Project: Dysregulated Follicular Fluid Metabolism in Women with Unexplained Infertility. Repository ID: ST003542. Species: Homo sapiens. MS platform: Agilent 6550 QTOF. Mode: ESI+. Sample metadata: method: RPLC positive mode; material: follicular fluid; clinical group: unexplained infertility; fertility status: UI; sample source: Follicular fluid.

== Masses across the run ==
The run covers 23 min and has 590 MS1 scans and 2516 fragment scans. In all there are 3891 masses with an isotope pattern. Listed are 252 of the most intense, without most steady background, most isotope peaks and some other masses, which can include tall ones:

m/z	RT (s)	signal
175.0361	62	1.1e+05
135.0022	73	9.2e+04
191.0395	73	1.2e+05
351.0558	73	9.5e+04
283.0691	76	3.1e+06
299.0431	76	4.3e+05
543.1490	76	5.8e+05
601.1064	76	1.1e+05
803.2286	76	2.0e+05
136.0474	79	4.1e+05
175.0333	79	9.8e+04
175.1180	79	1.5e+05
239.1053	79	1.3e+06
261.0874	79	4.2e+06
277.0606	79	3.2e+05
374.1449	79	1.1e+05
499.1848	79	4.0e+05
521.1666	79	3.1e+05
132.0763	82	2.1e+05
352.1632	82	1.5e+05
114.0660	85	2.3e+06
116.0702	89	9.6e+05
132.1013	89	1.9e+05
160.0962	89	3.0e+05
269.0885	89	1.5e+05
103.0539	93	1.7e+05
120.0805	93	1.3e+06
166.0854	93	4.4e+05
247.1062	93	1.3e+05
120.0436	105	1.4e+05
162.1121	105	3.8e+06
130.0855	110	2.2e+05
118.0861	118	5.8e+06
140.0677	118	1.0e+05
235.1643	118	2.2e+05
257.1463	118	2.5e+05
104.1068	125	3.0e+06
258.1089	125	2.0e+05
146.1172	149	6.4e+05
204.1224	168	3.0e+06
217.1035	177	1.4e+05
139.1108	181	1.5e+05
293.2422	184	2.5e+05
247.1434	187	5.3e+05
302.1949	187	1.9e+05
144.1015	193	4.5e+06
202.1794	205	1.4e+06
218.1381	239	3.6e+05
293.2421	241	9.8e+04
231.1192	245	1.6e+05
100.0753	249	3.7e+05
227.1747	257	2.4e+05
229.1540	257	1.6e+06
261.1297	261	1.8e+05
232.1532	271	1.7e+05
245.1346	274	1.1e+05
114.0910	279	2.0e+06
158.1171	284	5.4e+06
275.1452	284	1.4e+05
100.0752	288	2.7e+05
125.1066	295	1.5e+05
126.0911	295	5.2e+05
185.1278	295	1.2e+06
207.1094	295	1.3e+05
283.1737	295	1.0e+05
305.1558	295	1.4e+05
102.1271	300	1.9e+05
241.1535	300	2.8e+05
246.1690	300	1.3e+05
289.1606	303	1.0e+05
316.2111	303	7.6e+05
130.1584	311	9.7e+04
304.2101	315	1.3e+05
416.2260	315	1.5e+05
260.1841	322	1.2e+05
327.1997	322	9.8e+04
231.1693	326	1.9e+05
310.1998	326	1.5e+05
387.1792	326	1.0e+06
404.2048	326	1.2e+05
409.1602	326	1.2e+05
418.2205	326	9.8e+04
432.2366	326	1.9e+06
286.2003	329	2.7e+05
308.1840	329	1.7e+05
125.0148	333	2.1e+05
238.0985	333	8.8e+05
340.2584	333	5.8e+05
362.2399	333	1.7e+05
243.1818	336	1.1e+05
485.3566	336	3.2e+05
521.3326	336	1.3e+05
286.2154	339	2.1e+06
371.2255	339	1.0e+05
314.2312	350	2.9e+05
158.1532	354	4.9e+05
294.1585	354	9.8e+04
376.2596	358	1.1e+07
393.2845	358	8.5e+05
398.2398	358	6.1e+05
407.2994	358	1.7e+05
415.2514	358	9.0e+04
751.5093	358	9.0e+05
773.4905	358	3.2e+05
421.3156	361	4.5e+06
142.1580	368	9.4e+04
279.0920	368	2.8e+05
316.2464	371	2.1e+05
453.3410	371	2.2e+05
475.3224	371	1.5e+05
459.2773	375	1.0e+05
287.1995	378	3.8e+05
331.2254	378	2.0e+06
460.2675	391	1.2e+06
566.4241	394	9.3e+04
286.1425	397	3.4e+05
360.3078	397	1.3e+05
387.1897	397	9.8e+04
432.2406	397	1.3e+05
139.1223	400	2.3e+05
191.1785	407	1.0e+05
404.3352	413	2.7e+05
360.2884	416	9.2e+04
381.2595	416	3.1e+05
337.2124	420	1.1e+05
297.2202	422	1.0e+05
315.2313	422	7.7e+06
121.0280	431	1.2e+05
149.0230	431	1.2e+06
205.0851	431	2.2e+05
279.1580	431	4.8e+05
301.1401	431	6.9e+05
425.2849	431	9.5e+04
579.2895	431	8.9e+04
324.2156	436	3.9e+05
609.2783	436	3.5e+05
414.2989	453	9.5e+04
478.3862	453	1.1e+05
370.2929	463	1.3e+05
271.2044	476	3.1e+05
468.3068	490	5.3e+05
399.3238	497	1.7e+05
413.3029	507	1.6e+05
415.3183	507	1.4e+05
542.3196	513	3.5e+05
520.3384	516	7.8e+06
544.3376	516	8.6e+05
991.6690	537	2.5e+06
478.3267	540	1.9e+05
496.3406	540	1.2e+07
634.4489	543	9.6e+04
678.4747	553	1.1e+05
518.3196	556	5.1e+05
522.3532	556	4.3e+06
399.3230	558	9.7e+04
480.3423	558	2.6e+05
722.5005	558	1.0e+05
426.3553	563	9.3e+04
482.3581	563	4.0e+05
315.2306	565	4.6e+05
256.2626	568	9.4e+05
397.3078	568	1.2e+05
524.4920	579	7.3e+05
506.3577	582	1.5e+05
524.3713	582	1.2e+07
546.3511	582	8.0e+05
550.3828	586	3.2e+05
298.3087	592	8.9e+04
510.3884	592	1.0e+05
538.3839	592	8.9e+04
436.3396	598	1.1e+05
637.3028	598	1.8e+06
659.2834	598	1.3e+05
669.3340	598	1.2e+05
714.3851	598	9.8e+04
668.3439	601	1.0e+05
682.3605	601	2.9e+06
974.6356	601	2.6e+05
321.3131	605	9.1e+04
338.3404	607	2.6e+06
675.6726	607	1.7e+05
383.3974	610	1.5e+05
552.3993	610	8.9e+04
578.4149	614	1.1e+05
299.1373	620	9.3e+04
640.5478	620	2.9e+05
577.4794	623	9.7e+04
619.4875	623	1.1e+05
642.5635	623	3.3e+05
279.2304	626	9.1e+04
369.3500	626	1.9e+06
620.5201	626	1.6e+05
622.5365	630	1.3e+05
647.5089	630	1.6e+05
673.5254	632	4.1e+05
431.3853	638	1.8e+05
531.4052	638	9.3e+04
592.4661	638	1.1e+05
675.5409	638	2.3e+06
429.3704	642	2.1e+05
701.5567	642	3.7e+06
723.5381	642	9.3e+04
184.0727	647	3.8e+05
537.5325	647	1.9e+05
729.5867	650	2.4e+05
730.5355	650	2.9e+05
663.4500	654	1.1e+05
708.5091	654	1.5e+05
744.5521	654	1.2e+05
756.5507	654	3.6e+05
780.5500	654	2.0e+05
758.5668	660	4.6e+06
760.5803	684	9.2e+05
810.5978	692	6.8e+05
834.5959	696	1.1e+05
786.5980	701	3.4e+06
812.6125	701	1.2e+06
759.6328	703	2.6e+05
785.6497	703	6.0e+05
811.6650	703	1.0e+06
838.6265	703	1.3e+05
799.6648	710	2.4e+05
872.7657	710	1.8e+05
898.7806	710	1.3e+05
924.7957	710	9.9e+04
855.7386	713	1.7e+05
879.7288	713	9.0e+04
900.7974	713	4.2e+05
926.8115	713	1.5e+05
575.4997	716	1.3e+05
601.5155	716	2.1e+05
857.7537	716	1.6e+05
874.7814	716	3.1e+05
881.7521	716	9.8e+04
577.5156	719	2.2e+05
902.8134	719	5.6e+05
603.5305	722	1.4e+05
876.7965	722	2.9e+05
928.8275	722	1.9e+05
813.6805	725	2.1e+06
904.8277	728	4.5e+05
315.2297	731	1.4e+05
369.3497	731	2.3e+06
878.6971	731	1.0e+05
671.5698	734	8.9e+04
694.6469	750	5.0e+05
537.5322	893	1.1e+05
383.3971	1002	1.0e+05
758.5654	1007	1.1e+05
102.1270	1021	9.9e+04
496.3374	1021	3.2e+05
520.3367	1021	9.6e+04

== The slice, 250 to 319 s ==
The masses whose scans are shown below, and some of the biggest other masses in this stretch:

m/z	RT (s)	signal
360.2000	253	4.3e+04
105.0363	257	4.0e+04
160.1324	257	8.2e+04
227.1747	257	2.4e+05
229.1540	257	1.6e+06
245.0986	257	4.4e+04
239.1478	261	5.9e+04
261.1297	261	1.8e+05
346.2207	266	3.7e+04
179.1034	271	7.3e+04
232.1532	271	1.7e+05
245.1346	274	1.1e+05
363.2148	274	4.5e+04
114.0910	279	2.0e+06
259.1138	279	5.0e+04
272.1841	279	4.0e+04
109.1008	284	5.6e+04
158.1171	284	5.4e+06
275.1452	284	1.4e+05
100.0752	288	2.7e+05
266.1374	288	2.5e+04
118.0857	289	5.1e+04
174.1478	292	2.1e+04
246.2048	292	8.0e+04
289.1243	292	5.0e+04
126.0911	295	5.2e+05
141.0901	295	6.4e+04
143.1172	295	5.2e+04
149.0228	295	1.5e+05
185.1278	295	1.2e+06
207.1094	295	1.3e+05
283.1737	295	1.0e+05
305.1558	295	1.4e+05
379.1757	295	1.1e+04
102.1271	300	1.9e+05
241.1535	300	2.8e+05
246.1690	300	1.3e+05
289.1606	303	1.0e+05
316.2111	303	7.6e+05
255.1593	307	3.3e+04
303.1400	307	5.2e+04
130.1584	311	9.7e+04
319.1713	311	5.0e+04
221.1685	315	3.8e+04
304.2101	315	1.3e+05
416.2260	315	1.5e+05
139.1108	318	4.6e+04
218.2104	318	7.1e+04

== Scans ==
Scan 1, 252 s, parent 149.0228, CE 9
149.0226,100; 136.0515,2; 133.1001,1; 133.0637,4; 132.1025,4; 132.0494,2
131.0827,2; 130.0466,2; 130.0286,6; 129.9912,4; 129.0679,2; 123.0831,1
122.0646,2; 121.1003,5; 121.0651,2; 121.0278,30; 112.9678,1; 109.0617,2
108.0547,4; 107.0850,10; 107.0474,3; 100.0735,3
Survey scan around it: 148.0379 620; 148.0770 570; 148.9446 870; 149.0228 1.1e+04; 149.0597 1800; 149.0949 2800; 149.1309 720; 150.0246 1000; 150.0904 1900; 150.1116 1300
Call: Ion formula probably C8H5O3+.

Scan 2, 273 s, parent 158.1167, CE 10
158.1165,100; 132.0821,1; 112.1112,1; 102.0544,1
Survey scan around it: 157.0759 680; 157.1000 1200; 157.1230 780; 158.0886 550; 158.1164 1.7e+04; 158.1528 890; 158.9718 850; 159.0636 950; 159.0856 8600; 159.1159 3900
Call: C8H16NO2+; most likely C8H15NO2 as [M+H]+. No structure assigned. Confidence 0.82.
Assigned peaks:
- m/z 102.0544 C4H8NO2+ (C4H8 lost)
- m/z 112.1112 C7H14N+ (CH2O2 lost)
- m/z 158.1165 C8H16NO2+ (precursor)
Chance of each structure for C8H15NO2 [M+H]+:
- 2-methylpropyl 3-iminobutanoate, CC(=N)CC(=O)OCC(C)C, p=0.08
- 2-(2,2-dimethylpropylideneamino)propanoic acid, CC(N=CC(C)(C)C)C(=O)O, p=0.04
- other, p=0.88

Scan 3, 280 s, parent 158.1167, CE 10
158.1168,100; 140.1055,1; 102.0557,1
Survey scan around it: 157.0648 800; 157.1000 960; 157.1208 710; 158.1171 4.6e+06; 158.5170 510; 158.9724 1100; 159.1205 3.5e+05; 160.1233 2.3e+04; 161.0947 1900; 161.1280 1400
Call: Composition C8H16NO2+; not identified further. This scan alone may not settle the call.

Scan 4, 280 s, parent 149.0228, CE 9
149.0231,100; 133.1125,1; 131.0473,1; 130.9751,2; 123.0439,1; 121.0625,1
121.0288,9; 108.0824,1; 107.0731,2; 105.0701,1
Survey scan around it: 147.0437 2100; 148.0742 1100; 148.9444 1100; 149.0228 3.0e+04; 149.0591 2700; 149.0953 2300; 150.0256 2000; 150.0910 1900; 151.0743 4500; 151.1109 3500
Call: Composition C8H5O3+; not identified further. This scan alone may not settle the call.

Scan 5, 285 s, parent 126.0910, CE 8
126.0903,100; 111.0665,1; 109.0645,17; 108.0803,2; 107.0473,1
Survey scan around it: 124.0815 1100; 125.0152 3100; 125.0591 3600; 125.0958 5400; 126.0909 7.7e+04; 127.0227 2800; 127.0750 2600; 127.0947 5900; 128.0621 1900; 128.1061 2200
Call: C7H12NO+; most likely C7H11NO as [M+H]+. No structure assigned. Confidence 0.72.
Assigned peaks:
- m/z 108.0803 C7H10N+ (H2O lost)
- m/z 109.0645 C7H9O+ (NH3 lost)
- m/z 126.0903 C7H12NO+ (precursor)
Chance of each structure for C7H11NO [M+H]+:
- 3,5,5-trimethyl-1H-pyrrol-2-one, CC1=CC(C)(C)N=C1O, p=0.14
- other, p=0.86

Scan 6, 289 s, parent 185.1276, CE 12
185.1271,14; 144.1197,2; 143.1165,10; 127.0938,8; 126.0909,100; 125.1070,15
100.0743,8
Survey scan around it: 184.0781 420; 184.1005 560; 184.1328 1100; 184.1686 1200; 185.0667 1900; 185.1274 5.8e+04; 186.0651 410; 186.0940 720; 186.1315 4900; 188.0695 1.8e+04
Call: Tentatively N-[3-(2-oxopyrrolidin-1-yl)propyl]acetamide, CC(=O)NCCCN1CCCC1=O (C9H16N2O2, [M+H]+). Confidence 0.70. Class: Pyrrolidines.
Assigned peaks:
- m/z 100.0743 C5H10NO+ (C4H7NO lost)
- m/z 125.1070 C7H13N2+ (C2H4O2 lost)
- m/z 126.0909 C7H12NO+ (C2H5NO lost)
- m/z 143.1165 C7H15N2O+ (C2H2O lost)
- m/z 185.1271 C9H17N2O2+ (precursor)
Chance of each structure for C9H16N2O2 [M+H]+:
- N-[3-(2-oxopyrrolidin-1-yl)propyl]acetamide, CC(=O)NCCCN1CCCC1=O, p=0.70
- other, p=0.30

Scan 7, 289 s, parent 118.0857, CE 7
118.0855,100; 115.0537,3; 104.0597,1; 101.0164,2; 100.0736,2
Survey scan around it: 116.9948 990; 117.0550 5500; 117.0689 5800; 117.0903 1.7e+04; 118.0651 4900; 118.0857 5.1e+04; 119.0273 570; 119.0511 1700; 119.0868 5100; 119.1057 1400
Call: Composition C5H12NO2+; not identified further. This scan alone may not settle the call.

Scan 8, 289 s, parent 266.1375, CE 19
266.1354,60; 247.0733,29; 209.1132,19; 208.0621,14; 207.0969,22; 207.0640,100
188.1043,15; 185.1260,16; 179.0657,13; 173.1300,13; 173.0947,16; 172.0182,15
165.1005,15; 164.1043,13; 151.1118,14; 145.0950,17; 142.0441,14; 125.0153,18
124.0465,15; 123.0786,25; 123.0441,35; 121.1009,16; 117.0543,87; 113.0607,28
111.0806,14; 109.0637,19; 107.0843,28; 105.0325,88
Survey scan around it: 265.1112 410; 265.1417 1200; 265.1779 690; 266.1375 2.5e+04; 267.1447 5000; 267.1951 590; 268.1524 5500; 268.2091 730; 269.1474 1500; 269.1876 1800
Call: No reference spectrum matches. Ranked ion formulas (unconfirmed): C14H20NO4+, score 0.62. Under C14H20NO4+: assigned product ions: 207.0640 C11H11O4+, 173.0947 C12H13O+, 151.1118 C10H15O+, 123.0441 C7H7O2+, 121.1009 C9H13+, 117.0543 C5H9O3+, 111.0806 C7H11O+, 109.0637 C7H9O+, 107.0843 C8H11+, 105.0325 C7H5O+. Mass differences fit C3H9N to 207.0640.

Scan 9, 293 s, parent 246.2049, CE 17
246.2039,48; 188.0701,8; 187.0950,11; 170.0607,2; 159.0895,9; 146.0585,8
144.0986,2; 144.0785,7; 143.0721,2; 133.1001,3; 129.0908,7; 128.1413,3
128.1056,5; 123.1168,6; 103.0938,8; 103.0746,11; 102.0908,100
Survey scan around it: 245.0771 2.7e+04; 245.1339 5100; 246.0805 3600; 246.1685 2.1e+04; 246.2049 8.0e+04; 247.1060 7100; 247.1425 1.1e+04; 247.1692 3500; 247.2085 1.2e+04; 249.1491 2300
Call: Tentatively CC1(C)CC(OCCO)CC(C)(C)N1CCO (C13H27NO3, [M+H]+). Confidence 0.51.
Assigned peaks:
- m/z 102.0908 C5H12NO+
- m/z 103.0746 C5H11O2+
- m/z 123.1168 C9H15+
- m/z 128.1056 C7H14NO+
- m/z 129.0908 C7H13O2+
- m/z 246.2039 C13H28NO3+ (precursor)
Chance of each structure for C13H27NO3 [M+H]+:
- CC1(C)CC(OCCO)CC(C)(C)N1CCO, p=0.51
- other, p=0.49

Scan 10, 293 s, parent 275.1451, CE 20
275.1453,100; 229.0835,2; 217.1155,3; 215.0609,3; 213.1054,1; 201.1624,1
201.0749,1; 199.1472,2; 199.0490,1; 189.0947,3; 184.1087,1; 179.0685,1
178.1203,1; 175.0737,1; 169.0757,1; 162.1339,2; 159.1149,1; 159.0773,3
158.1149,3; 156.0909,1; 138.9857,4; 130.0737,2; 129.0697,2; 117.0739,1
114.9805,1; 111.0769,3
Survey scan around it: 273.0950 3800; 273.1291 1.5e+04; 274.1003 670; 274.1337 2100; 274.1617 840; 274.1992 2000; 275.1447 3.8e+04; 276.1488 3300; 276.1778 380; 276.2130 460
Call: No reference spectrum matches. No formula scored well. Small ions: 129.0697 C10H9+.

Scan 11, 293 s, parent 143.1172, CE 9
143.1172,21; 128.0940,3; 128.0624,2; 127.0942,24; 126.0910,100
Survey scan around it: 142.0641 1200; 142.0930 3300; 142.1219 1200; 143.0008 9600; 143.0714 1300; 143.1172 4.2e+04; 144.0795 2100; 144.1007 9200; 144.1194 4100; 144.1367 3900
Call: Elutes with scan 5, and together they fit one molecule, C7H11NO, as [M+H]+ there and [M+NH4]+ here. That would make the ion C7H15N2O+.
Assigned peaks:
- m/z 126.0910 C7H12NO+ (NH3 lost)
- m/z 143.1172 C7H15N2O+ (precursor)

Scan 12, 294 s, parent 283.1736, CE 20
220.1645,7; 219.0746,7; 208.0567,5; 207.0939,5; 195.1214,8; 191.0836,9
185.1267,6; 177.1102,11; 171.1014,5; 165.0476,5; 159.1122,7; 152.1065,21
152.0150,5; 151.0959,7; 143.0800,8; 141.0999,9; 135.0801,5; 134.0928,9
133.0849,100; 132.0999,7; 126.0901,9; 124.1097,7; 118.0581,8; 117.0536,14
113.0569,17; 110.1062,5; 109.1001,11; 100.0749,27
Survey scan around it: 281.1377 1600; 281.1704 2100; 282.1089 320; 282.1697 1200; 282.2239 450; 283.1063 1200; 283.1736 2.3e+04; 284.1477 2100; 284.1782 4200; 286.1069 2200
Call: Tentatively Hexaethylene glycol, OCCOCCOCCOCCOCCOCCO (C12H26O7, [M+H]+). Confidence 0.58.
Assigned peaks:
- m/z 109.1001 C8H13+
- m/z 117.0536 C5H9O3+
- m/z 133.0849 C6H13O3+
- m/z 135.0801 C9H11O+
- m/z 151.0959 C6H15O4+
- m/z 171.1014 C9H15O3+
- m/z 177.1102 C8H17O4+
- m/z 195.1214 C8H19O5+ (C4H8O2 lost)
Chance of each structure for C12H26O7 [M+H]+:
- Hexaethylene glycol, OCCOCCOCCOCCOCCOCCO, p=0.58
- other, p=0.42

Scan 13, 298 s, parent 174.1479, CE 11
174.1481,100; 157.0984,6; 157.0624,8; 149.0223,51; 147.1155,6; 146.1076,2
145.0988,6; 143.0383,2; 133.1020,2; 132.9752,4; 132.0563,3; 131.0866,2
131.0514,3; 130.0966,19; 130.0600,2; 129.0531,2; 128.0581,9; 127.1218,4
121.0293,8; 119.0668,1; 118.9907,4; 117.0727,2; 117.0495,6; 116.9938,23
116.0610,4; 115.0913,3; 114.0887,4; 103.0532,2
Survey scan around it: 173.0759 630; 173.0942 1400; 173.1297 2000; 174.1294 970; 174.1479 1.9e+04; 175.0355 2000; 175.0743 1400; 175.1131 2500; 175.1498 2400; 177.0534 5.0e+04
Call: Ion formula probably C9H20NO2+.

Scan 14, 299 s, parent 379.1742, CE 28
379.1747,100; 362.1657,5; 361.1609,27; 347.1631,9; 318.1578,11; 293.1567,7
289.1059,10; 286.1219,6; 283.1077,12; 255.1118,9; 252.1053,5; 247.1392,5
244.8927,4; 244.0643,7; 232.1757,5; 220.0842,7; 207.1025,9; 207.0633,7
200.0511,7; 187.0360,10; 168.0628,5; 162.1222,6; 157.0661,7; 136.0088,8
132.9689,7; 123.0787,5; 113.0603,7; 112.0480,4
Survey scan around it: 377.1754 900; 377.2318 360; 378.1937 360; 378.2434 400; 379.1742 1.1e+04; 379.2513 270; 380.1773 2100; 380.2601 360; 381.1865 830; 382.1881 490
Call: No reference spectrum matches. No formula scored well. Small ions: 162.1222 C6H16N3O2+.

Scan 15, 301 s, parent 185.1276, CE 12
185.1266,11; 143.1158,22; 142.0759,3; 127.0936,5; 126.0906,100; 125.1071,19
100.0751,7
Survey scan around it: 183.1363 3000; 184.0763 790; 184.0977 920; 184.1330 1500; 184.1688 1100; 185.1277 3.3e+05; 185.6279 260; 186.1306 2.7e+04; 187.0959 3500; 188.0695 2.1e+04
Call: Tentatively N-[3-(2-oxopyrrolidin-1-yl)propyl]acetamide, CC(=O)NCCCN1CCCC1=O (C9H16N2O2, [M+H]+). Confidence 0.70. Class: Pyrrolidines.
Assigned peaks:
- m/z 100.0751 C5H10NO+ (C4H7NO lost)
- m/z 125.1071 C7H13N2+ (C2H4O2 lost)
- m/z 126.0906 C7H12NO+ (C2H5NO lost)
- m/z 185.1266 C9H17N2O2+ (precursor)
Chance of each structure for C9H16N2O2 [M+H]+:
- N-[3-(2-oxopyrrolidin-1-yl)propyl]acetamide, CC(=O)NCCCN1CCCC1=O, p=0.70
- other, p=0.30

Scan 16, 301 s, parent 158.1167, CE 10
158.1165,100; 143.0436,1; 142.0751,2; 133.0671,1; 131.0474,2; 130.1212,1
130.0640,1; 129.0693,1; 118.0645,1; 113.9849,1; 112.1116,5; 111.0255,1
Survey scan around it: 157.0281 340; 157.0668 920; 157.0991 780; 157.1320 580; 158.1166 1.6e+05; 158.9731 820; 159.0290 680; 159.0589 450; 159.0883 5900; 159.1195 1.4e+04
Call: Composition C8H16NO2+; not identified further.

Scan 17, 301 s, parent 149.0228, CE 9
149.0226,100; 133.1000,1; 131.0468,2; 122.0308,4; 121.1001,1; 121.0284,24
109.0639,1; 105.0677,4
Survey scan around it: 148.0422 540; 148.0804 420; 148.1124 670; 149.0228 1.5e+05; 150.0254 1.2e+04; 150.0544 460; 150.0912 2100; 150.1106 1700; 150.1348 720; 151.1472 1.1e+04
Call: Ion formula probably C8H5O3+. Confidence 0.89.
Assigned peaks:
- m/z 121.0284 C7H5O2+ (CO lost)
- m/z 149.0226 C8H5O3+ (precursor)

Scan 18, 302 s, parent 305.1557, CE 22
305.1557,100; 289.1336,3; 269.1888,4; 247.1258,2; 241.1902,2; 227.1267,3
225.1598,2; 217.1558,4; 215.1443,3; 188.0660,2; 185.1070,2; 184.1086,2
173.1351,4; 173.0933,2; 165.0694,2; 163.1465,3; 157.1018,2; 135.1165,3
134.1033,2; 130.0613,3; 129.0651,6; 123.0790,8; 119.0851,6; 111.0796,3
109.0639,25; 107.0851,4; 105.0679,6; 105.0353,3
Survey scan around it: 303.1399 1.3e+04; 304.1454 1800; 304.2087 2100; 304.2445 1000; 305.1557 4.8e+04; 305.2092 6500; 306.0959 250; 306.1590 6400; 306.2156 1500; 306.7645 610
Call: Elutes with scan 12, and together they fit one molecule, C12H26O7, as [M+H]+ there and [M+Na]+ here. Tentatively Hexaethylene glycol, OCCOCCOCCOCCOCCOCCO (C12H26O7, [M+Na]+). Another ion of the same compound would help confirm this. Confidence 0.52.
Assigned peaks:
- m/z 107.0851 C8H11+
- m/z 109.0639 C7H9O+
- m/z 111.0796 C7H11O+
- m/z 119.0851 C9H11+
- m/z 123.0790 C8H11O+
- m/z 135.1165 C10H15+
- m/z 163.1465 C12H19+
- m/z 227.1267 C12H19O4+
- m/z 305.1557 C12H26NaO7+ (precursor)

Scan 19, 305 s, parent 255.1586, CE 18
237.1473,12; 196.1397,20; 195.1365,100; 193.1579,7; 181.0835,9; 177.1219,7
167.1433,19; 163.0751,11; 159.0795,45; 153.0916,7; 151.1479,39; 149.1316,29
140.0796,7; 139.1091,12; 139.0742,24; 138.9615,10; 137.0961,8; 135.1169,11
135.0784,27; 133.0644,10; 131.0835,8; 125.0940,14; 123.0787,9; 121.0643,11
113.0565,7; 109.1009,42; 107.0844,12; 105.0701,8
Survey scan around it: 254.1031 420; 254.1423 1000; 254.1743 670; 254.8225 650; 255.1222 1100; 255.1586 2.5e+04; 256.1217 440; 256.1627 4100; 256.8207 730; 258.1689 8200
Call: C14H23O4+; most likely C14H22O4 as [M+H]+. No structure assigned. This scan alone may not settle the call. Confidence 0.85.
Assigned peaks:
- m/z 105.0701 C8H9+
- m/z 107.0844 C8H11+
- m/z 109.1009 C8H13+
- m/z 121.0643 C8H9O+
- m/z 133.0644 C9H9O+
- m/z 135.1169 C10H15+
- m/z 137.0961 C9H13O+
- m/z 139.0742 C8H11O2+
- m/z 149.1316 C11H17+
- m/z 151.1479 C11H19+
- m/z 159.0795 C11H11O+
- m/z 193.1579 C13H21O+ (CH2O3 lost)
- m/z 195.1365 C12H19O2+ (C2H4O2 lost)
- m/z 237.1473 C14H21O3+ (H2O lost)

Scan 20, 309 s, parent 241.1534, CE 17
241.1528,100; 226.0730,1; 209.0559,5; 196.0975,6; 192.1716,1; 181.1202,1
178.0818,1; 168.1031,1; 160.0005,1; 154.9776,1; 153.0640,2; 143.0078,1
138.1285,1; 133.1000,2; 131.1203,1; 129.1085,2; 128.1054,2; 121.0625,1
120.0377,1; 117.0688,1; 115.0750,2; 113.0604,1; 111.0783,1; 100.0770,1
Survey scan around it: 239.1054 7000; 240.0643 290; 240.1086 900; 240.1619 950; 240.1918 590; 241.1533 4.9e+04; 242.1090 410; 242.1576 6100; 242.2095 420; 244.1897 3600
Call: Ion formula probably C12H21N2O3+. This scan alone may not settle the call.

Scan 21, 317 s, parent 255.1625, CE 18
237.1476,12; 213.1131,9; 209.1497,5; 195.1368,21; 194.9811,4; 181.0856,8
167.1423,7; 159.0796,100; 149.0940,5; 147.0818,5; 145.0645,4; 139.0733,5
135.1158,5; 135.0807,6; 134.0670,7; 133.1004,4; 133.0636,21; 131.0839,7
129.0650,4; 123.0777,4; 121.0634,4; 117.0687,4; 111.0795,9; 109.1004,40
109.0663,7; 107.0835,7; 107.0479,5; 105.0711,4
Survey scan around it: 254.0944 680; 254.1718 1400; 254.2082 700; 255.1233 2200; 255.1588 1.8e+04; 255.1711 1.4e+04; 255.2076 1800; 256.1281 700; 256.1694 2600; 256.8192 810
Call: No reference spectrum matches. No formula scored well. Small ions: 109.1004 C8H13+.

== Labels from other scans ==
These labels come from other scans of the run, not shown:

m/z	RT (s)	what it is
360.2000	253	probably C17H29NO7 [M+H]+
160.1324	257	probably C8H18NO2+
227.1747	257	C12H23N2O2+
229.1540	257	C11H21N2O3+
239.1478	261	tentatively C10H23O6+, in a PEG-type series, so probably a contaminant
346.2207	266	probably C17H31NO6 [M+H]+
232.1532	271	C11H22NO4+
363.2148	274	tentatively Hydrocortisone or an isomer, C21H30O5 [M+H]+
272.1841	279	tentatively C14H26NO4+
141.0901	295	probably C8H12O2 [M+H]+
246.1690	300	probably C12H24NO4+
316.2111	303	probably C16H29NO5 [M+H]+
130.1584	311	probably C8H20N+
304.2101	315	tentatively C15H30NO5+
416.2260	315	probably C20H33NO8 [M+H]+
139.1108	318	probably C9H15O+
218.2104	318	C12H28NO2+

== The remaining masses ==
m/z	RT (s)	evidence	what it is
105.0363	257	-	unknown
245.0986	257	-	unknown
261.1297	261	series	probably an ethoxylated polymer, in a series 44.026 Da apart in neutral mass
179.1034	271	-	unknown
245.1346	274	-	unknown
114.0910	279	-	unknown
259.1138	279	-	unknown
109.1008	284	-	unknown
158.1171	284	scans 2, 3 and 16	probably C8H15NO2 [M+H]+
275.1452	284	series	probably an ethoxylated polymer, in a series 44.026 Da apart in neutral mass
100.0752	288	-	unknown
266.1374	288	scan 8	unknown
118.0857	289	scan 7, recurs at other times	probably C5H12NO2+ (perhaps background, or a peak's tail)
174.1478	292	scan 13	tentatively C9H20NO2+
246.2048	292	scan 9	tentatively CC1(C)CC(OCCO)CC(C)(C)N1CCO, C13H27NO3 [M+H]+, usually a lab contaminant
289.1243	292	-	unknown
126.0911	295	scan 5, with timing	C7H12NO+, probably an in-source fragment of the molecule that gives 185.1278 (tentatively N-[3-(2-oxopyrrolidin-1-yl)propyl]acetamide)
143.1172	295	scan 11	probably C7H14N2O [M+H]+
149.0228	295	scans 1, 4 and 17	tentatively C8H5O3+
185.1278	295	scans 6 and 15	tentatively N-[3-(2-oxopyrrolidin-1-yl)propyl]acetamide, C9H16N2O2 [M+H]+
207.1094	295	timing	probably [M+Na]+ of the molecule that gives 185.1278 (tentatively N-[3-(2-oxopyrrolidin-1-yl)propyl]acetamide)
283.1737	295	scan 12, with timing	probably [M+H]+ of the molecule that gives 305.1558 (tentatively Hexaethylene glycol), usually a lab contaminant
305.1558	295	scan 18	tentatively Hexaethylene glycol, C12H26O7 [M+Na]+, usually a lab contaminant
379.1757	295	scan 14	unknown
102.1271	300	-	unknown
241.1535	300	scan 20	tentatively C12H21N2O3+
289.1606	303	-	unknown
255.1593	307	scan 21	unknown
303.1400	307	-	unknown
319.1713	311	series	probably an ethoxylated polymer, in a series 44.026 Da apart in neutral mass
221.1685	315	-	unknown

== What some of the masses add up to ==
- At 295 s, 3 masses probably come from one molecule, tentatively N-[3-(2-oxopyrrolidin-1-yl)propyl]acetamide (C9H16N2O2): 185.1278 [M+H]+, 207.1094 [M+Na]+ and 126.0911 fragment.
- At 295 s, 2 masses probably come from one molecule, tentatively Hexaethylene glycol (C12H26O7), usually a lab contaminant: 305.1558 [M+Na]+ and 283.1737 [M+H]+.